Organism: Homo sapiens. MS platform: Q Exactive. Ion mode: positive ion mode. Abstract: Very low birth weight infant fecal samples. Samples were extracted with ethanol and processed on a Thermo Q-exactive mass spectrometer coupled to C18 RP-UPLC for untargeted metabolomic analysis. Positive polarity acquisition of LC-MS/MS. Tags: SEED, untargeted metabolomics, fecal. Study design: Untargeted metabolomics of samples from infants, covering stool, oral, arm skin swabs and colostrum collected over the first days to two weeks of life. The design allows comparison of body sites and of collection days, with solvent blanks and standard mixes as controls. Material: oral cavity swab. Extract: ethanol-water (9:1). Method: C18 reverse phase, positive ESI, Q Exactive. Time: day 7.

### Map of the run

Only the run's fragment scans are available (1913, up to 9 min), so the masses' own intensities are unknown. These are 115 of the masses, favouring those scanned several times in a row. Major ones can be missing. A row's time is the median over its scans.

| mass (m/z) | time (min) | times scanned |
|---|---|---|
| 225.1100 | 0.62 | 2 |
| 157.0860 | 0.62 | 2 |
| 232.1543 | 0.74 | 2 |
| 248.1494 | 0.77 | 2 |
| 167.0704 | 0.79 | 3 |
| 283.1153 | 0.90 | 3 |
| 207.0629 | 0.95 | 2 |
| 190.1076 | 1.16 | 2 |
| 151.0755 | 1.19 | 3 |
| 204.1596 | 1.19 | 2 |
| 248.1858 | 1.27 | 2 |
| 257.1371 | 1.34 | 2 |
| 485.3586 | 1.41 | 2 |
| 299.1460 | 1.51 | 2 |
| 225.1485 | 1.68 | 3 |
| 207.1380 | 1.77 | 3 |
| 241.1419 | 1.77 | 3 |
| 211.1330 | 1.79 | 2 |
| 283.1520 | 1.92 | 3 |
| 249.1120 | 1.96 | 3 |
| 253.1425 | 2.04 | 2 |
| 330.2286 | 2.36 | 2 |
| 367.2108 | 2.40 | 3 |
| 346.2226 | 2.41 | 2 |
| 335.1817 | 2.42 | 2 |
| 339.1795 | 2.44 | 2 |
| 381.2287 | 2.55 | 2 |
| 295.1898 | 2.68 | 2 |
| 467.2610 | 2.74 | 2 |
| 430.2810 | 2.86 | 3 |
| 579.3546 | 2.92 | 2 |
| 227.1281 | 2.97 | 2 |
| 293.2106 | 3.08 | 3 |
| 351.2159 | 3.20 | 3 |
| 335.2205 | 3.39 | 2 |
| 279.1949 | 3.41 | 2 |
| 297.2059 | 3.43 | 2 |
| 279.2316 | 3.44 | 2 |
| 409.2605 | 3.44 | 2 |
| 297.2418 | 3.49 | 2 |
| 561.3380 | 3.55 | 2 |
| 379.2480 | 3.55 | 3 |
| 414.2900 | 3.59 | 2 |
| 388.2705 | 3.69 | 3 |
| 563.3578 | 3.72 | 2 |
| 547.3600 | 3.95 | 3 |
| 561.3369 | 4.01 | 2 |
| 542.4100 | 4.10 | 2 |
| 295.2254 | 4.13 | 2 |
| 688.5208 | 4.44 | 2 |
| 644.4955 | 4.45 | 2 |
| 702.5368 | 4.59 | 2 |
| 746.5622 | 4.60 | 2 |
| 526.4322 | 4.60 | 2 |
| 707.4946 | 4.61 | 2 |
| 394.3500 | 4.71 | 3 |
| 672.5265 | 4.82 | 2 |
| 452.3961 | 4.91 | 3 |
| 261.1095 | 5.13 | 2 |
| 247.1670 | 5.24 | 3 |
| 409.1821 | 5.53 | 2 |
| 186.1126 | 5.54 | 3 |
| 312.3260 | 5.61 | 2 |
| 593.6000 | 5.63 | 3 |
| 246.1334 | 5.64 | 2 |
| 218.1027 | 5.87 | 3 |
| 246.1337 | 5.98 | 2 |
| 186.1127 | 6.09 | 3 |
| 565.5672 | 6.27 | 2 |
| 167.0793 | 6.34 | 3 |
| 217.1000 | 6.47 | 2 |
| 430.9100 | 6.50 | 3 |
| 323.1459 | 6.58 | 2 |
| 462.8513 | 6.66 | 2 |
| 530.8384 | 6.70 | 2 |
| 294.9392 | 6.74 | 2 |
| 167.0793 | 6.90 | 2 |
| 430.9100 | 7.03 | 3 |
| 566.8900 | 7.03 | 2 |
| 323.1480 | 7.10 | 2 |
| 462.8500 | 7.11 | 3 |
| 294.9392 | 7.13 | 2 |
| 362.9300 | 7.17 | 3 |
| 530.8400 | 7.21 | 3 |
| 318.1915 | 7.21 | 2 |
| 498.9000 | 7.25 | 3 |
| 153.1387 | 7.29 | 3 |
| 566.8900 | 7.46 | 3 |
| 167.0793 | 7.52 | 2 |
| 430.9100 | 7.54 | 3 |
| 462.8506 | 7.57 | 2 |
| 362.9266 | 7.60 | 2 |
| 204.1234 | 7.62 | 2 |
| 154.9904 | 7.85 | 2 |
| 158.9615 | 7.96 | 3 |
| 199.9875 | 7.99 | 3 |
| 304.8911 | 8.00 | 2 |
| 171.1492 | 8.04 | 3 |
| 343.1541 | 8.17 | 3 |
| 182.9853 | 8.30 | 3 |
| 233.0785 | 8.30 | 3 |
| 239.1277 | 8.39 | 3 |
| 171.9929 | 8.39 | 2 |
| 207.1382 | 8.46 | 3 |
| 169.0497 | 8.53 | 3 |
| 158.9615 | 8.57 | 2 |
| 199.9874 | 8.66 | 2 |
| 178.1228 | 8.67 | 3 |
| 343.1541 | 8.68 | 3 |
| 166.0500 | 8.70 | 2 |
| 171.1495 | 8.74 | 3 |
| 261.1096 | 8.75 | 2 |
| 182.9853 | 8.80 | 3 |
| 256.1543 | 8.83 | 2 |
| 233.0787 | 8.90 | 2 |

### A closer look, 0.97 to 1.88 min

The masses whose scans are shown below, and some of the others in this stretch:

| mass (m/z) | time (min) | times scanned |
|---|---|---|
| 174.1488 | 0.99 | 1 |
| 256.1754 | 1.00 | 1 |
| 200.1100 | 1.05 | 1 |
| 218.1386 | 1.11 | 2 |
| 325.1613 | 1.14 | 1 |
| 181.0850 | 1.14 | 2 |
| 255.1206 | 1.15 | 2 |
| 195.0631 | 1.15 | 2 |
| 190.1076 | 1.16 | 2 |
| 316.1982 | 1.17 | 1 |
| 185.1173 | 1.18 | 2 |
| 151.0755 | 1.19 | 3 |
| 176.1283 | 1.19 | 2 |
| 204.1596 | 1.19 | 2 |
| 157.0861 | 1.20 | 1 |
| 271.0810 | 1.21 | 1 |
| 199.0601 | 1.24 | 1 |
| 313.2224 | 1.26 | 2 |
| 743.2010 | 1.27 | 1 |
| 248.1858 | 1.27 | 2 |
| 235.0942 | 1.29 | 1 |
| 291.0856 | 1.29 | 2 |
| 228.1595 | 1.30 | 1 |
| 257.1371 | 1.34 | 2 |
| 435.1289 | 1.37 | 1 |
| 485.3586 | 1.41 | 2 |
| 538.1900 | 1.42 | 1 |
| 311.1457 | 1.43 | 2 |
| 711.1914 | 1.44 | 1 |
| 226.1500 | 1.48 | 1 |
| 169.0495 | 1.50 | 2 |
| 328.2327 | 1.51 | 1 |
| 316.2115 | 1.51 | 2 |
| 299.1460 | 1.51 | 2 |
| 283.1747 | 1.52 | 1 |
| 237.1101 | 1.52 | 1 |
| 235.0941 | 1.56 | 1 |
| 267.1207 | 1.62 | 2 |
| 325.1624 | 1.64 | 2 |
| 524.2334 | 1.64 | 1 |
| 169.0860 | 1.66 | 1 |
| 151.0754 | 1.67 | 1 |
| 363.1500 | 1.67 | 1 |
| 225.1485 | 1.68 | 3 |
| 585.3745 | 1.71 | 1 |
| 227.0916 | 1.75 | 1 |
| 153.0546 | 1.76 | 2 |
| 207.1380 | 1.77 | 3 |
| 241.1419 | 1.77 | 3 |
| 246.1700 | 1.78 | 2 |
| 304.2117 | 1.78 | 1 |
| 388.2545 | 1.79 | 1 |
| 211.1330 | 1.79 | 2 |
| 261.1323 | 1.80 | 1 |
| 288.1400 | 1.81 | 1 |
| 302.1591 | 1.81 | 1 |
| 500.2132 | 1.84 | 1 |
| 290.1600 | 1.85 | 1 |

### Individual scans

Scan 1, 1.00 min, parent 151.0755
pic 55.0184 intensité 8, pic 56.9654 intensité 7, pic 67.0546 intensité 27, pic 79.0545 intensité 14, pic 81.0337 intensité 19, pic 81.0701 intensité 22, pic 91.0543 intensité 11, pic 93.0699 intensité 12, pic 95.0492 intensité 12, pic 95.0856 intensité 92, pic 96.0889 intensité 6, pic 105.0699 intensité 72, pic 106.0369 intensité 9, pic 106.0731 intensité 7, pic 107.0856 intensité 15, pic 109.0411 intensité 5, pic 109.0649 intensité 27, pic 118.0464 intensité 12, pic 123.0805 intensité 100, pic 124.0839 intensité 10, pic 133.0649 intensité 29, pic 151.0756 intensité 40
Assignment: The ion is C9H11O2+.
Annotated peaks:
m/z 55.0184 C3H3O+
m/z 67.0546 C5H7+
m/z 79.0545 C6H7+
m/z 81.0337 C5H5O+
m/z 81.0701 C6H9+
m/z 91.0543 C7H7+
m/z 93.0699 C7H9+
m/z 95.0492 C6H7O+
m/z 95.0856 C7H11+
m/z 105.0699 C8H9+
m/z 107.0856 C8H11+
m/z 109.0649 C7H9O+
m/z 133.0649 C9H9O+
m/z 151.0756 C9H11O2+ precursor

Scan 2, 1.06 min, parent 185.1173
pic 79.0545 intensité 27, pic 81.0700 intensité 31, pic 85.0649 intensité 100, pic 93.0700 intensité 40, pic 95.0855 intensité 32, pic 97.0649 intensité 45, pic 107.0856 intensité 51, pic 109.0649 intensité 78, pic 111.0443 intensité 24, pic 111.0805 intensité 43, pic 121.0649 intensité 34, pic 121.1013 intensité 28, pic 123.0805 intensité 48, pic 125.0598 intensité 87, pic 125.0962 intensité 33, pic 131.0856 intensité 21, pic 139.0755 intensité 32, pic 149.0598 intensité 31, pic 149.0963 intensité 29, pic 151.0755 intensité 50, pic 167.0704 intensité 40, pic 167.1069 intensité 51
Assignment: C10H17O3+; most likely C10H16O3 as [M+H]+. No structure assigned.
Structure candidates for C10H16O3 [M+H]+, most likely first:
3-isopropenyl-6-oxoheptanoic acid, C=C(C)C(CCC(C)=O)CC(=O)O: 0.14
other: 0.86
Annotated peaks:
m/z 79.0545 C6H7+
m/z 81.0700 C6H9+
m/z 85.0649 C5H9O+
m/z 93.0700 C7H9+
m/z 95.0855 C7H11+
m/z 97.0649 C6H9O+
m/z 107.0856 C8H11+
m/z 109.0649 C7H9O+
m/z 111.0443 C6H7O2+
m/z 111.0805 C7H11O+
m/z 121.0649 C8H9O+
m/z 121.1013 C9H13+
m/z 125.0598 C7H9O2+
m/z 131.0856 C10H11+
m/z 139.0755 C8H11O2+
m/z 149.0963 C10H13O+
m/z 151.0755 C9H11O2+
m/z 167.1069 C10H15O2+

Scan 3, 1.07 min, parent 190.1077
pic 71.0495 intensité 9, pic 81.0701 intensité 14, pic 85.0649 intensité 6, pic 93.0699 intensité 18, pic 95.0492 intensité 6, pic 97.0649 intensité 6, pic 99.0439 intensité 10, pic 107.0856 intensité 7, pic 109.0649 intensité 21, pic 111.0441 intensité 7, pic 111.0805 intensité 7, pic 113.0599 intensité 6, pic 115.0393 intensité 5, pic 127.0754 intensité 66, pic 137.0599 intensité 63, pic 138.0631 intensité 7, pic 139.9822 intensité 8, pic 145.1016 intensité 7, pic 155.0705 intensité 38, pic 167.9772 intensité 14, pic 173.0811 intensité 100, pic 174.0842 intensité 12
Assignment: The ion is C8H16NO4+.
Annotated peaks:
m/z 71.0495 C4H7O+
m/z 81.0701 C6H9+
m/z 85.0649 C5H9O+
m/z 93.0699 C7H9+
m/z 95.0492 C6H7O+
m/z 97.0649 C6H9O+
m/z 99.0439 C5H7O2+
m/z 109.0649 C7H9O+
m/z 111.0441 C6H7O2+
m/z 111.0805 C7H11O+
m/z 113.0599 C6H9O2+
m/z 115.0393 C5H7O3+
m/z 127.0754 C7H11O2+
m/z 137.0599 C8H9O2+
m/z 155.0705 C8H11O3+
m/z 173.0811 C8H13O4+

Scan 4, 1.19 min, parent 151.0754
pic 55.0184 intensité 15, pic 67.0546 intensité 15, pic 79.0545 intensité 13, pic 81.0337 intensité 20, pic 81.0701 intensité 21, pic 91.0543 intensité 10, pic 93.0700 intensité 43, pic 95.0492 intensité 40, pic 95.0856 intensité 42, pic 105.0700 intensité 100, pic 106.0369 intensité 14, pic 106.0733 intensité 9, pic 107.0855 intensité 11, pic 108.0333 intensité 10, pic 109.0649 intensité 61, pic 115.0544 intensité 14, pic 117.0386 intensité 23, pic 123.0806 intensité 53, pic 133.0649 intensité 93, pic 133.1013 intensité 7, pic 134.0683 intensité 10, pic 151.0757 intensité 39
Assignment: The ion is C9H11O2+.
Annotated peaks:
m/z 55.0184 C3H3O+
m/z 67.0546 C5H7+
m/z 79.0545 C6H7+
m/z 81.0337 C5H5O+
m/z 81.0701 C6H9+
m/z 91.0543 C7H7+
m/z 93.0700 C7H9+
m/z 95.0492 C6H7O+
m/z 95.0856 C7H11+
m/z 105.0700 C8H9+
m/z 107.0855 C8H11+
m/z 109.0649 C7H9O+
m/z 115.0544 C9H7+
m/z 133.0649 C9H9O+
m/z 151.0757 C9H11O2+ precursor

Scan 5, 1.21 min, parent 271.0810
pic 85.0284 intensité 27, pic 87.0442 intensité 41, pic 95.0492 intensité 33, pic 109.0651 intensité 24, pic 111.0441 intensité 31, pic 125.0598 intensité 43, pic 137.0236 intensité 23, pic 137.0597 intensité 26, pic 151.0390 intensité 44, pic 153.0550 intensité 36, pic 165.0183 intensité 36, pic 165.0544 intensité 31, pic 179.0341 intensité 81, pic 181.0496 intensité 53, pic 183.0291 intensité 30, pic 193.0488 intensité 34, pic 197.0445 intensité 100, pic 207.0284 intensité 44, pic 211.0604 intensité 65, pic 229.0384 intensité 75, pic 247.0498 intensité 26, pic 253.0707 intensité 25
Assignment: Neutral losses: H2O to 253.0707, C2H4O2 to 211.0604, C6H8O6 to 95.0492. Fragments with one fitting formula: 153.0550 C8H9O3+, 125.0598 C7H9O2+, 109.0651 C7H9O+, 95.0492 C6H7O+, 87.0442 C4H7O2+, 85.0284 C4H5O2+.

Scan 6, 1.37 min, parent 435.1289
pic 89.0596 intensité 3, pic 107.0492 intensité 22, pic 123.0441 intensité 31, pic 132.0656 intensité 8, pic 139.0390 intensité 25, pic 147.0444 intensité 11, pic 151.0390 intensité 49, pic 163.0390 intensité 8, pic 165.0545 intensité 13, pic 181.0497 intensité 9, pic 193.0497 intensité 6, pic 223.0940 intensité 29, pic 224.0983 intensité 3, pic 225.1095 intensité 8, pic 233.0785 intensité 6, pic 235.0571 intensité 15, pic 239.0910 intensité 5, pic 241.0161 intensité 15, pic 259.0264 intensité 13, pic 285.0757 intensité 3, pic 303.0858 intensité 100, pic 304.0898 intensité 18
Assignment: C21H23O10+; most likely C21H22O10 as [M+H]+. No structure assigned.
Structure candidates for C21H22O10 [M+H]+, most likely first:
OCC1OC2(Cc3c(cc(O)c4c3OC(c3ccc(O)c(O)c3)C(O)C4)O2)C(O)C1O: 0.10
Oc1ccc(C2Oc3c(c(O)cc4c3CC3(OCC(O)C(O)C3O)O4)CC2O)cc1O: 0.08
other: 0.82
Annotated peaks:
m/z 107.0492 C7H7O+
m/z 123.0441 C7H7O2+
m/z 139.0390 C7H7O3+
m/z 147.0444 C9H7O2+
m/z 151.0390 C8H7O3+
m/z 163.0390 C9H7O3+
m/z 165.0545 C9H9O3+
m/z 181.0497 C9H9O4+
m/z 193.0497 C10H9O4+
m/z 239.0910 C12H15O5+
m/z 303.0858 C16H15O6+

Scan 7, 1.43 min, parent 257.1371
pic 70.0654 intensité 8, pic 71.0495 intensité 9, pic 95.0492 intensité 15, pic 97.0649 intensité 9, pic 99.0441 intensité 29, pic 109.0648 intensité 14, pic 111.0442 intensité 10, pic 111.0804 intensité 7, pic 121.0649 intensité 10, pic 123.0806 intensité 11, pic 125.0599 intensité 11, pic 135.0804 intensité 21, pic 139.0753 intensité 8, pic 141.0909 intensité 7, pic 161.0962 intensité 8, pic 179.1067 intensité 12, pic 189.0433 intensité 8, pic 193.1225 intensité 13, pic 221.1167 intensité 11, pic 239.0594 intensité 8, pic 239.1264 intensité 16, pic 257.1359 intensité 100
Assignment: Neutral losses: H2O to 239.1264, 2 H2O to 221.1167. Fragments with one fitting formula: 125.0599 C7H9O2+, 121.0649 C8H9O+, 111.0442 C6H7O2+, 109.0648 C7H9O+, 99.0441 C5H7O2+, 97.0649 C6H9O+, 95.0492 C6H7O+, 71.0495 C4H7O+, 70.0654 C4H8N+. Possible markers: 70.0654 (proline immonium).

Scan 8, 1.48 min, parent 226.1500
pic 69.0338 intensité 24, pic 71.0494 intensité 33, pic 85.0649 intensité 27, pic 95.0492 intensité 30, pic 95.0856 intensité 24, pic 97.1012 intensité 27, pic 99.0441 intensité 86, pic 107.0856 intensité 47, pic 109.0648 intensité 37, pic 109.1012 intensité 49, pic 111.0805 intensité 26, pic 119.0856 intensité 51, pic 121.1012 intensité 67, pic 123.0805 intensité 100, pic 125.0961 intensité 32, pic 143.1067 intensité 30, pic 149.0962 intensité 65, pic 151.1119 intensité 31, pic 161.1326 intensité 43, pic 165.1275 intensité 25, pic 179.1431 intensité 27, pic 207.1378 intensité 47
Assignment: No annotation.

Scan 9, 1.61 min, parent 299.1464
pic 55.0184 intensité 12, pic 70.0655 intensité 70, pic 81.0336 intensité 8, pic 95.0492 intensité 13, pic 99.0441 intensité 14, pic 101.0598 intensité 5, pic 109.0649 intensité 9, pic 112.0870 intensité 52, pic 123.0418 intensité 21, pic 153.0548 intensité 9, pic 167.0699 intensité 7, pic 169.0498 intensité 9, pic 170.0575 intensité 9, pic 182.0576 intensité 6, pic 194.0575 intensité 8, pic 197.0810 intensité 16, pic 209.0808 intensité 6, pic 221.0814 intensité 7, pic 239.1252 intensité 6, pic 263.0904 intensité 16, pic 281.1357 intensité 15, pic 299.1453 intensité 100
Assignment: Neutral losses: H2O to 281.1357. Fragments with one fitting formula: 112.0870 C5H10N3+, 109.0649 C7H9O+, 101.0598 C5H9O2+, 99.0441 C5H7O2+, 95.0492 C6H7O+, 81.0336 C5H5O+, 70.0655 C4H8N+, 55.0184 C3H3O+. Possible markers: 70.0655 (proline immonium).

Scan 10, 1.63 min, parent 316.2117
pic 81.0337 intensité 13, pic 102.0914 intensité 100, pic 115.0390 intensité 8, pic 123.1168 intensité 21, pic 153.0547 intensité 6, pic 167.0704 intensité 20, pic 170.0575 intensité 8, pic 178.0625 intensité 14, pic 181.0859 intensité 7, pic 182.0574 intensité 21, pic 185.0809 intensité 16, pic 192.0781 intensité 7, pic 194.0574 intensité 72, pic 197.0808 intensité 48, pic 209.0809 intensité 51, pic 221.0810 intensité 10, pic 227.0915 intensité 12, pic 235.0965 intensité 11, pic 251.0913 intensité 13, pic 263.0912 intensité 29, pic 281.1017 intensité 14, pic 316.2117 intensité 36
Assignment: The ion is C16H30NO5+. A better scan would help confirm this. Much of the strong signal is not assigned to this ion.

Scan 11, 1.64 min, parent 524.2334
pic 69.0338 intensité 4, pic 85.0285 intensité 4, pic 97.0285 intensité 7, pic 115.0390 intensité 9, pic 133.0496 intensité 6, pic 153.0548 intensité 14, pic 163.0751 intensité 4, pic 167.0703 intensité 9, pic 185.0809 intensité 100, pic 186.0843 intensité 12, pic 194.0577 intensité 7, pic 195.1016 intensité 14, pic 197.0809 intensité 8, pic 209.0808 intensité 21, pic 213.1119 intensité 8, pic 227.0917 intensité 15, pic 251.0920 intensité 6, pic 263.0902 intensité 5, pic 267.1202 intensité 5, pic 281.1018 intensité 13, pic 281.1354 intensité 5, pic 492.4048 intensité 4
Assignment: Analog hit: Kelampayoside A | COc1cc(OC2OC(COC3OCC(O)(CO)C3O)C(O)C(O)C2O)cc(OC)c1OC | [M+NH4]+ | delta +28.0313 | +C2H4. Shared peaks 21, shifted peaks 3. Formula C22H34O13, [M+NH4]+. The scaffold is a hypothesis.
Annotated peaks:
m/z 69.0338 C4H5O+
m/z 85.0285 C4H5O2+
m/z 97.0285 C5H5O2+
m/z 115.0390 C5H7O3+
m/z 133.0496 C5H9O4+
m/z 153.0548 C8H9O3+
m/z 167.0703 C9H11O3+
m/z 185.0809 C9H13O4+
m/z 195.1016 C11H15O3+
m/z 197.0809 C10H13O4+
m/z 209.0808 C11H13O4+
m/z 213.1119 C11H17O4+
m/z 227.0917 C11H15O5+
m/z 251.0920 C13H15O5+
m/z 263.0902 C14H15O5+
m/z 281.1018 C14H17O6+

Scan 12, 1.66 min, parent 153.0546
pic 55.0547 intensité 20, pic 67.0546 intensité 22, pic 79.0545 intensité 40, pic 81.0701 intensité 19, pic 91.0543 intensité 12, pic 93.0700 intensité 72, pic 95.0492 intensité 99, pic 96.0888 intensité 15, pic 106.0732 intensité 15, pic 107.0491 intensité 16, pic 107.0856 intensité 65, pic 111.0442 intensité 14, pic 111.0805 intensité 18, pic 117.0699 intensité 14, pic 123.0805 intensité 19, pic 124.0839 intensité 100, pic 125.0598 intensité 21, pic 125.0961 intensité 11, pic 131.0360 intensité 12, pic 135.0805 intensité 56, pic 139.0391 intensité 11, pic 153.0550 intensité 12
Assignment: The ion is C8H9O3+. Possibly formed in the source.
Annotated peaks:
m/z 55.0547 C4H7+
m/z 67.0546 C5H7+
m/z 79.0545 C6H7+
m/z 81.0701 C6H9+
m/z 91.0543 C7H7+
m/z 95.0492 C6H7O+
m/z 107.0491 C7H7O+
m/z 111.0442 C6H7O2+
m/z 125.0598 C7H9O2+
m/z 139.0391 C7H7O3+
m/z 153.0550 C8H9O3+ precursor

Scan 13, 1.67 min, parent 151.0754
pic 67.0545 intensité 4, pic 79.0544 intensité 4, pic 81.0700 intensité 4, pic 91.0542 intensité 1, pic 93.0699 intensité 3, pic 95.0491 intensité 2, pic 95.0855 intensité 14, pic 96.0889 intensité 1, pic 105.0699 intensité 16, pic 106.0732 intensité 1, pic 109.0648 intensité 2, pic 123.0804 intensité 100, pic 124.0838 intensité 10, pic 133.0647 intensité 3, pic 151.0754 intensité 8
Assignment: The ion is C9H11O2+.
Annotated peaks:
m/z 67.0545 C5H7+
m/z 79.0544 C6H7+
m/z 81.0700 C6H9+
m/z 95.0855 C7H11+
m/z 105.0699 C8H9+
m/z 151.0754 C9H11O2+ precursor

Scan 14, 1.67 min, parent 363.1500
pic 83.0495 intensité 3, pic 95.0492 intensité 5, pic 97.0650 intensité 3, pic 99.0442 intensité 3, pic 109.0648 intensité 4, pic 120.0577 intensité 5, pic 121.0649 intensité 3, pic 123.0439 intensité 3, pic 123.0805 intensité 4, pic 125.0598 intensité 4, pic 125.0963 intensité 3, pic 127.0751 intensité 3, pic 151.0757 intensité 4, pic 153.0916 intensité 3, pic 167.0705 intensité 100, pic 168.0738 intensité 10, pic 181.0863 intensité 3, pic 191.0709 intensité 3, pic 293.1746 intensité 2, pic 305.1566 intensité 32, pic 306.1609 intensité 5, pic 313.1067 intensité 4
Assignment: Ranked ion formulas (unconfirmed): C15H28N2O4PS+ 0.24.

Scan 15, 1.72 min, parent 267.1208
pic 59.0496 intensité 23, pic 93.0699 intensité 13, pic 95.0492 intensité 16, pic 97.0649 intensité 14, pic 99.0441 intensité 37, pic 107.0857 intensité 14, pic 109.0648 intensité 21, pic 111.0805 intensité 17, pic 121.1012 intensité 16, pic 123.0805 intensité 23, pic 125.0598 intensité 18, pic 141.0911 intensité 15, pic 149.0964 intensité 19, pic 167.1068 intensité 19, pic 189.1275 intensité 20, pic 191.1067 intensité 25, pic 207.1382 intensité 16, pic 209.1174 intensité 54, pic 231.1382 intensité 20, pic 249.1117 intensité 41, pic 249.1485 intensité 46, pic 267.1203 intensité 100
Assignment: C12H20NaO5+; most likely C12H20O5 as [M+Na]+. No structure assigned.
Annotated peaks:
m/z 59.0496 C3H7O+
m/z 93.0699 C7H9+
m/z 95.0492 C6H7O+
m/z 97.0649 C6H9O+
m/z 99.0441 C5H7O2+
m/z 107.0857 C8H11+
m/z 109.0648 C7H9O+
m/z 111.0805 C7H11O+
m/z 121.1012 C9H13+
m/z 125.0598 C7H9O2+
m/z 141.0911 C8H13O2+
m/z 149.0964 C10H13O+
m/z 167.1068 C10H15O2+
m/z 191.1067 C12H15O2+
m/z 209.1174 C12H17O3+
m/z 267.1203 C12H20NaO5+ precursor

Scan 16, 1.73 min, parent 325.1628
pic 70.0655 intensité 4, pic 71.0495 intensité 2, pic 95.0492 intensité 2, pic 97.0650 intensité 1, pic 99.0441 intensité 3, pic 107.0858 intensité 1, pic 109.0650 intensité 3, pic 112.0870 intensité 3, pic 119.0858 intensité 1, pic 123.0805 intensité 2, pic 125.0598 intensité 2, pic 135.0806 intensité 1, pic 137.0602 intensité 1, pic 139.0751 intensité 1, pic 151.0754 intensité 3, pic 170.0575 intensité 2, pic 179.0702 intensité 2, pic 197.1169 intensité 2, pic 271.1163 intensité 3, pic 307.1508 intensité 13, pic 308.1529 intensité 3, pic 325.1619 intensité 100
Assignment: Ranked ion formulas (unconfirmed): C13H21N6O4+ 0.48. Fragments with one fitting formula: 125.0598 C7H9O2+, 119.0858 C9H11+, 112.0870 C5H10N3+, 109.0650 C7H9O+, 107.0858 C8H11+, 99.0441 C5H7O2+, 97.0650 C6H9O+, 95.0492 C6H7O+, 71.0495 C4H7O+, 70.0655 C4H8N+. Possible markers: 70.0655 (proline immonium).

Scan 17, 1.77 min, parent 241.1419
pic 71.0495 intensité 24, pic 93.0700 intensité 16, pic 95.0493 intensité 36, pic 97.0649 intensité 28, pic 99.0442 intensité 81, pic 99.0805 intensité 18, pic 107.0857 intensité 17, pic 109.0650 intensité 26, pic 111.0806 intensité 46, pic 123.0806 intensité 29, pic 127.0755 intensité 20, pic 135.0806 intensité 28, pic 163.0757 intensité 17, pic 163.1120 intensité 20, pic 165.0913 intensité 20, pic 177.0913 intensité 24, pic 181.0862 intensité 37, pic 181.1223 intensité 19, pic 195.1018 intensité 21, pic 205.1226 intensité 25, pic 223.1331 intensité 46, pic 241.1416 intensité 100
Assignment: C11H22NaO4+; most likely C11H22O4 as [M+Na]+. No structure assigned. Another ion of the same compound would help confirm this.
Annotated peaks:
m/z 71.0495 C4H7O+
m/z 93.0700 C7H9+
m/z 95.0493 C6H7O+
m/z 97.0649 C6H9O+
m/z 99.0442 C5H7O2+
m/z 99.0805 C6H11O+
m/z 107.0857 C8H11+
m/z 109.0650 C7H9O+
m/z 111.0806 C7H11O+
m/z 127.0755 C7H11O2+
m/z 163.1120 C11H15O+
m/z 181.1223 C11H17O2+
m/z 241.1416 C11H22NaO4+ precursor

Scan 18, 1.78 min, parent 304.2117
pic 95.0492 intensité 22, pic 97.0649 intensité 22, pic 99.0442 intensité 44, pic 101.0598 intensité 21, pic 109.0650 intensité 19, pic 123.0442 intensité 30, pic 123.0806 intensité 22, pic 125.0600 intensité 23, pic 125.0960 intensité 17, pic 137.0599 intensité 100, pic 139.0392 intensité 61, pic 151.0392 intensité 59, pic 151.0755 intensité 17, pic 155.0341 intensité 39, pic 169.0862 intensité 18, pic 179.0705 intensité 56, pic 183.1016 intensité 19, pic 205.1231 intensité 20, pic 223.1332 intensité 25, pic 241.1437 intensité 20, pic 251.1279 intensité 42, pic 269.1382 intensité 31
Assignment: Tentative composition C15H30NO5+. Another ion of the same compound would help confirm this.
Annotated peaks:
m/z 95.0492 C6H7O+
m/z 97.0649 C6H9O+
m/z 99.0442 C5H7O2+
m/z 101.0598 C5H9O2+
m/z 109.0650 C7H9O+
m/z 123.0442 C7H7O2+
m/z 125.0600 C7H9O2+
m/z 137.0599 C8H9O2+
m/z 139.0392 C7H7O3+
m/z 151.0392 C8H7O3+
m/z 151.0755 C9H11O2+
m/z 155.0341 C7H7O4+
m/z 205.1231 C13H17O2+
m/z 223.1332 C13H19O3+
m/z 241.1437 C13H21O4+

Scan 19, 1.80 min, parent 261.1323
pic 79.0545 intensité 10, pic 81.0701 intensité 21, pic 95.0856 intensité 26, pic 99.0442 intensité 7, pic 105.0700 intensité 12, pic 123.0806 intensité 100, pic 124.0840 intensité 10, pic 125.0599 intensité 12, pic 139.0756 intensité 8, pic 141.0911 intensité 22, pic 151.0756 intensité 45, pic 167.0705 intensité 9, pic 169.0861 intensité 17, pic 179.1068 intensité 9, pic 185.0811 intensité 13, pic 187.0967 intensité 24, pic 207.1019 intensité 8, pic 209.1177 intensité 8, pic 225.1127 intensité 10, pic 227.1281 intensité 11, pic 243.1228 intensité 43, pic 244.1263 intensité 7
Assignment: C12H21O6+; most likely C12H20O6 as [M+H]+. No structure assigned.
Annotated peaks:
m/z 79.0545 C6H7+
m/z 81.0701 C6H9+
m/z 95.0856 C7H11+
m/z 99.0442 C5H7O2+
m/z 105.0700 C8H9+
m/z 125.0599 C7H9O2+
m/z 139.0756 C8H11O2+
m/z 141.0911 C8H13O2+
m/z 151.0756 C9H11O2+
m/z 167.0705 C9H11O3+
m/z 169.0861 C9H13O3+
m/z 179.1068 C11H15O2+
m/z 185.0811 C9H13O4+
m/z 187.0967 C9H15O4+
m/z 207.1019 C12H15O3+
m/z 225.1127 C12H17O4+
m/z 243.1228 C12H19O5+

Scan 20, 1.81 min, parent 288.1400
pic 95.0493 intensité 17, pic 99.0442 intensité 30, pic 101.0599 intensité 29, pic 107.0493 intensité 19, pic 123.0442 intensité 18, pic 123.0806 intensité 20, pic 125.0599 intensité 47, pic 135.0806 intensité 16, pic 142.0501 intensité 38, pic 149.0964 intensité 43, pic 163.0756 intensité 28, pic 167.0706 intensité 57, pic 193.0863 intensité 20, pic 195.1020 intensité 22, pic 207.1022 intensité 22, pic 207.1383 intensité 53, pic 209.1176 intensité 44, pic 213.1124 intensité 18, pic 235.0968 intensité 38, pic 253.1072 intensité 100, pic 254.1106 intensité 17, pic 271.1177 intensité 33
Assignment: Fragments with one fitting formula: 149.0964 C10H13O+, 107.0493 C7H7O+, 101.0599 C5H9O2+, 95.0493 C6H7O+.

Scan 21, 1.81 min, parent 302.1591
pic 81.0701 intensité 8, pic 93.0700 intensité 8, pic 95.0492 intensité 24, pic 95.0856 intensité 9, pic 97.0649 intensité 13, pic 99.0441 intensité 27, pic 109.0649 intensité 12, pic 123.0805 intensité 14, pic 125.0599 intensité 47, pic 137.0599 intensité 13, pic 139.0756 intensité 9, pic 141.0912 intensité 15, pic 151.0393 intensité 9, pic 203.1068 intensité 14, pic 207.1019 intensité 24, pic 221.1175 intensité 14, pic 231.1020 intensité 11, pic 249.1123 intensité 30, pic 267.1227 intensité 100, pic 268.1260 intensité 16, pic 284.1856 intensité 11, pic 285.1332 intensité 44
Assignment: C14H24NO6+; most likely C14H20O6 as [M+NH4]+. No structure assigned.
Annotated peaks:
m/z 81.0701 C6H9+
m/z 93.0700 C7H9+
m/z 95.0492 C6H7O+
m/z 95.0856 C7H11+
m/z 97.0649 C6H9O+
m/z 99.0441 C5H7O2+
m/z 109.0649 C7H9O+
m/z 125.0599 C7H9O2+
m/z 137.0599 C8H9O2+
m/z 139.0756 C8H11O2+
m/z 141.0912 C8H13O2+
m/z 151.0393 C8H7O3+
m/z 203.1068 C13H15O2+
m/z 207.1019 C12H15O3+
m/z 221.1175 C13H17O3+
m/z 231.1020 C14H15O3+
m/z 249.1123 C14H17O4+
m/z 267.1227 C14H19O5+
m/z 285.1332 C14H21O6+

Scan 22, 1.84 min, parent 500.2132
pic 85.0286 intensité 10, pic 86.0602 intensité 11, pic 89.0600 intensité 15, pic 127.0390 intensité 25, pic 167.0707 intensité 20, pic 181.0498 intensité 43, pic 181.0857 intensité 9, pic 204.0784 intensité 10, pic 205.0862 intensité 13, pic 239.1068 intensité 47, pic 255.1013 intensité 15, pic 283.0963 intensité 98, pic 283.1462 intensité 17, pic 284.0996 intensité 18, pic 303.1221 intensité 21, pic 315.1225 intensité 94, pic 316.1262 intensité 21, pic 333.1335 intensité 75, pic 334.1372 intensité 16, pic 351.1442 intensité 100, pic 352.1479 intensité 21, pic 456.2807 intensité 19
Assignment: C23H34NO11+; most likely C23H30O11 as [M+NH4]+. No structure assigned.
Annotated peaks:
m/z 85.0286 C4H5O2+
m/z 89.0600 C4H9O2+
m/z 127.0390 C6H7O3+
m/z 167.0707 C9H11O3+
m/z 181.0498 C9H9O4+
m/z 181.0857 C10H13O3+
m/z 204.0784 C12H12O3+•
m/z 205.0862 C12H13O3+
m/z 239.1068 C16H15O2+
m/z 255.1013 C16H15O3+
m/z 303.1221 C17H19O5+
m/z 333.1335 C18H21O6+
m/z 351.1442 C18H23O7+

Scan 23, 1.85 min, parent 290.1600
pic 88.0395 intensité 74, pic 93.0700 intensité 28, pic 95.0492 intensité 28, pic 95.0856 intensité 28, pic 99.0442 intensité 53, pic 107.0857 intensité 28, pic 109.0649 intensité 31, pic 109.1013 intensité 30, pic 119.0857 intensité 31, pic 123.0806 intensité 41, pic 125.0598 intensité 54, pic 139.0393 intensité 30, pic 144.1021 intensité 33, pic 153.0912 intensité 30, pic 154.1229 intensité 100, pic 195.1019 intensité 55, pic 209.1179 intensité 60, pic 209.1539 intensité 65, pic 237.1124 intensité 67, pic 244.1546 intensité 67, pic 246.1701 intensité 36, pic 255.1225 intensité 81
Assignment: C13H24NO6+; most likely C13H23NO6 as [M+H]+. No structure assigned.
Annotated peaks:
m/z 88.0395 C3H6NO2+
m/z 93.0700 C7H9+
m/z 95.0492 C6H7O+
m/z 95.0856 C7H11+
m/z 99.0442 C5H7O2+
m/z 107.0857 C8H11+
m/z 109.0649 C7H9O+
m/z 109.1013 C8H13+
m/z 119.0857 C9H11+
m/z 125.0598 C7H9O2+
m/z 139.0393 C7H7O3+
m/z 144.1021 C7H14NO2+
m/z 153.0912 C9H13O2+
m/z 154.1229 C9H16NO+
m/z 195.1019 C11H15O3+
m/z 209.1179 C12H17O3+
m/z 237.1124 C13H17O4+
m/z 244.1546 C12H22NO4+
m/z 246.1701 C12H24NO4+
m/z 255.1225 C13H19O5+

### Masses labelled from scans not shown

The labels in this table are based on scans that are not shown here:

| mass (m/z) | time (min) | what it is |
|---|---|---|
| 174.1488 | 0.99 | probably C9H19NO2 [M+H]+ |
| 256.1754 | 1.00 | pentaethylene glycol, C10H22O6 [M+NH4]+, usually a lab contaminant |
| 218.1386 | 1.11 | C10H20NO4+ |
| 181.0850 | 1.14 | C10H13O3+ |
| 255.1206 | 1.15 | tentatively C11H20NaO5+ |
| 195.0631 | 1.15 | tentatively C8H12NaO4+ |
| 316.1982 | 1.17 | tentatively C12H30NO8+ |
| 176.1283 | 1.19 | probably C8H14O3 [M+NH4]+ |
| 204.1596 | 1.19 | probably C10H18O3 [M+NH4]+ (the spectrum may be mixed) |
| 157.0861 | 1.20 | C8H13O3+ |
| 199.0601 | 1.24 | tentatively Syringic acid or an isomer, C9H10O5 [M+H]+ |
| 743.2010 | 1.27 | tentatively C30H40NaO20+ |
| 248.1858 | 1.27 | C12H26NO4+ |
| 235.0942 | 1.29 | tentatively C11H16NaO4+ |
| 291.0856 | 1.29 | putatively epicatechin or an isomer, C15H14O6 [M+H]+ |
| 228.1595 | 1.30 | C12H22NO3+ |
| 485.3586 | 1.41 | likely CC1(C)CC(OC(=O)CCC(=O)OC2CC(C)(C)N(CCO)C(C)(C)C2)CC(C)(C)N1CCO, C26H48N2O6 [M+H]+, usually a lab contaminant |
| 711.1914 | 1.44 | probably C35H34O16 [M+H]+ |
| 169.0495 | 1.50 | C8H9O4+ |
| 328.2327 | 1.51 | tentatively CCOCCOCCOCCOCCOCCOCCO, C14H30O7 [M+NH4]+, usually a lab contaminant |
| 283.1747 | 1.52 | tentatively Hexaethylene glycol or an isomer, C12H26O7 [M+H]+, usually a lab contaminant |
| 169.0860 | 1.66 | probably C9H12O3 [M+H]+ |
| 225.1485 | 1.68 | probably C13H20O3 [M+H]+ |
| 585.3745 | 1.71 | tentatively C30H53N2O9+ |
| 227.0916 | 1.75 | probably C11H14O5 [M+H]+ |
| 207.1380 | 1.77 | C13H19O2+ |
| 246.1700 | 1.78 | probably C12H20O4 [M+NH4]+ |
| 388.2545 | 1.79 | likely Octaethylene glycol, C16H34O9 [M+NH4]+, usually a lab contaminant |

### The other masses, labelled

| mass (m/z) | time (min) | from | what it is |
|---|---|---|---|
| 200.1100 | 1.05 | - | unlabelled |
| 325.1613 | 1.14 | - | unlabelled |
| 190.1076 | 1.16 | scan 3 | C8H16NO4+ |
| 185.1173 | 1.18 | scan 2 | probably C10H16O3 [M+H]+ |
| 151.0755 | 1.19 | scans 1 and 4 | C9H11O2+ |
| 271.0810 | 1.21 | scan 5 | unlabelled |
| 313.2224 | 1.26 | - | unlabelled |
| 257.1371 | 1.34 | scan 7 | unlabelled |
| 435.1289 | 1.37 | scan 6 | probably C21H22O10 [M+H]+ |
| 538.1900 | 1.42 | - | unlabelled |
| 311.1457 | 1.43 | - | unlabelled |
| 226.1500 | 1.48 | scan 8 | unlabelled |
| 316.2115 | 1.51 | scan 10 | probably C16H30NO5+ (the spectrum may be mixed) |
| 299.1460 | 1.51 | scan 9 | unlabelled |
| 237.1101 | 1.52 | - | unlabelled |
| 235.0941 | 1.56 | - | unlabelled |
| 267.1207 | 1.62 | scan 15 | probably C12H20O5 [M+Na]+ |
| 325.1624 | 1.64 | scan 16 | unlabelled |
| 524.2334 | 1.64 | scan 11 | probably C22H34O13 [M+NH4]+ |
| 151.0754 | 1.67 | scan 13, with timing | probably [M+H-H2O]+ of the molecule that gives 169.0860 (C9H12O3) |
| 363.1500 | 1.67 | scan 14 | unlabelled |
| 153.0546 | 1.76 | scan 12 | C8H9O3+ |
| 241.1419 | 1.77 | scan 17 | probably C11H22O4 [M+Na]+ |
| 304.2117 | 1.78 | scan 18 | tentatively C15H30NO5+ |
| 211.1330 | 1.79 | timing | probably [M+H-H2O]+ of the molecule that gives 246.1700 (C12H20O4) |
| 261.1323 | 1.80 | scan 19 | probably C12H20O6 [M+H]+ |
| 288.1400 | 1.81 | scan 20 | unlabelled |
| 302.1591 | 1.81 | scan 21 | probably C14H20O6 [M+NH4]+ |
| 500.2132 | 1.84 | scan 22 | probably C23H30O11 [M+NH4]+ |
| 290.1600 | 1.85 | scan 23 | probably C13H23NO6 [M+H]+ |

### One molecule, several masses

- At 1.66 min, 2 masses probably come from one molecule, C9H12O3: 169.0860 [M+H]+ and 151.0754 [M+H-H2O]+.
- At 1.78 min, 2 masses probably come from one molecule, C12H20O4: 246.1700 [M+NH4]+ and 211.1330 [M+H-H2O]+.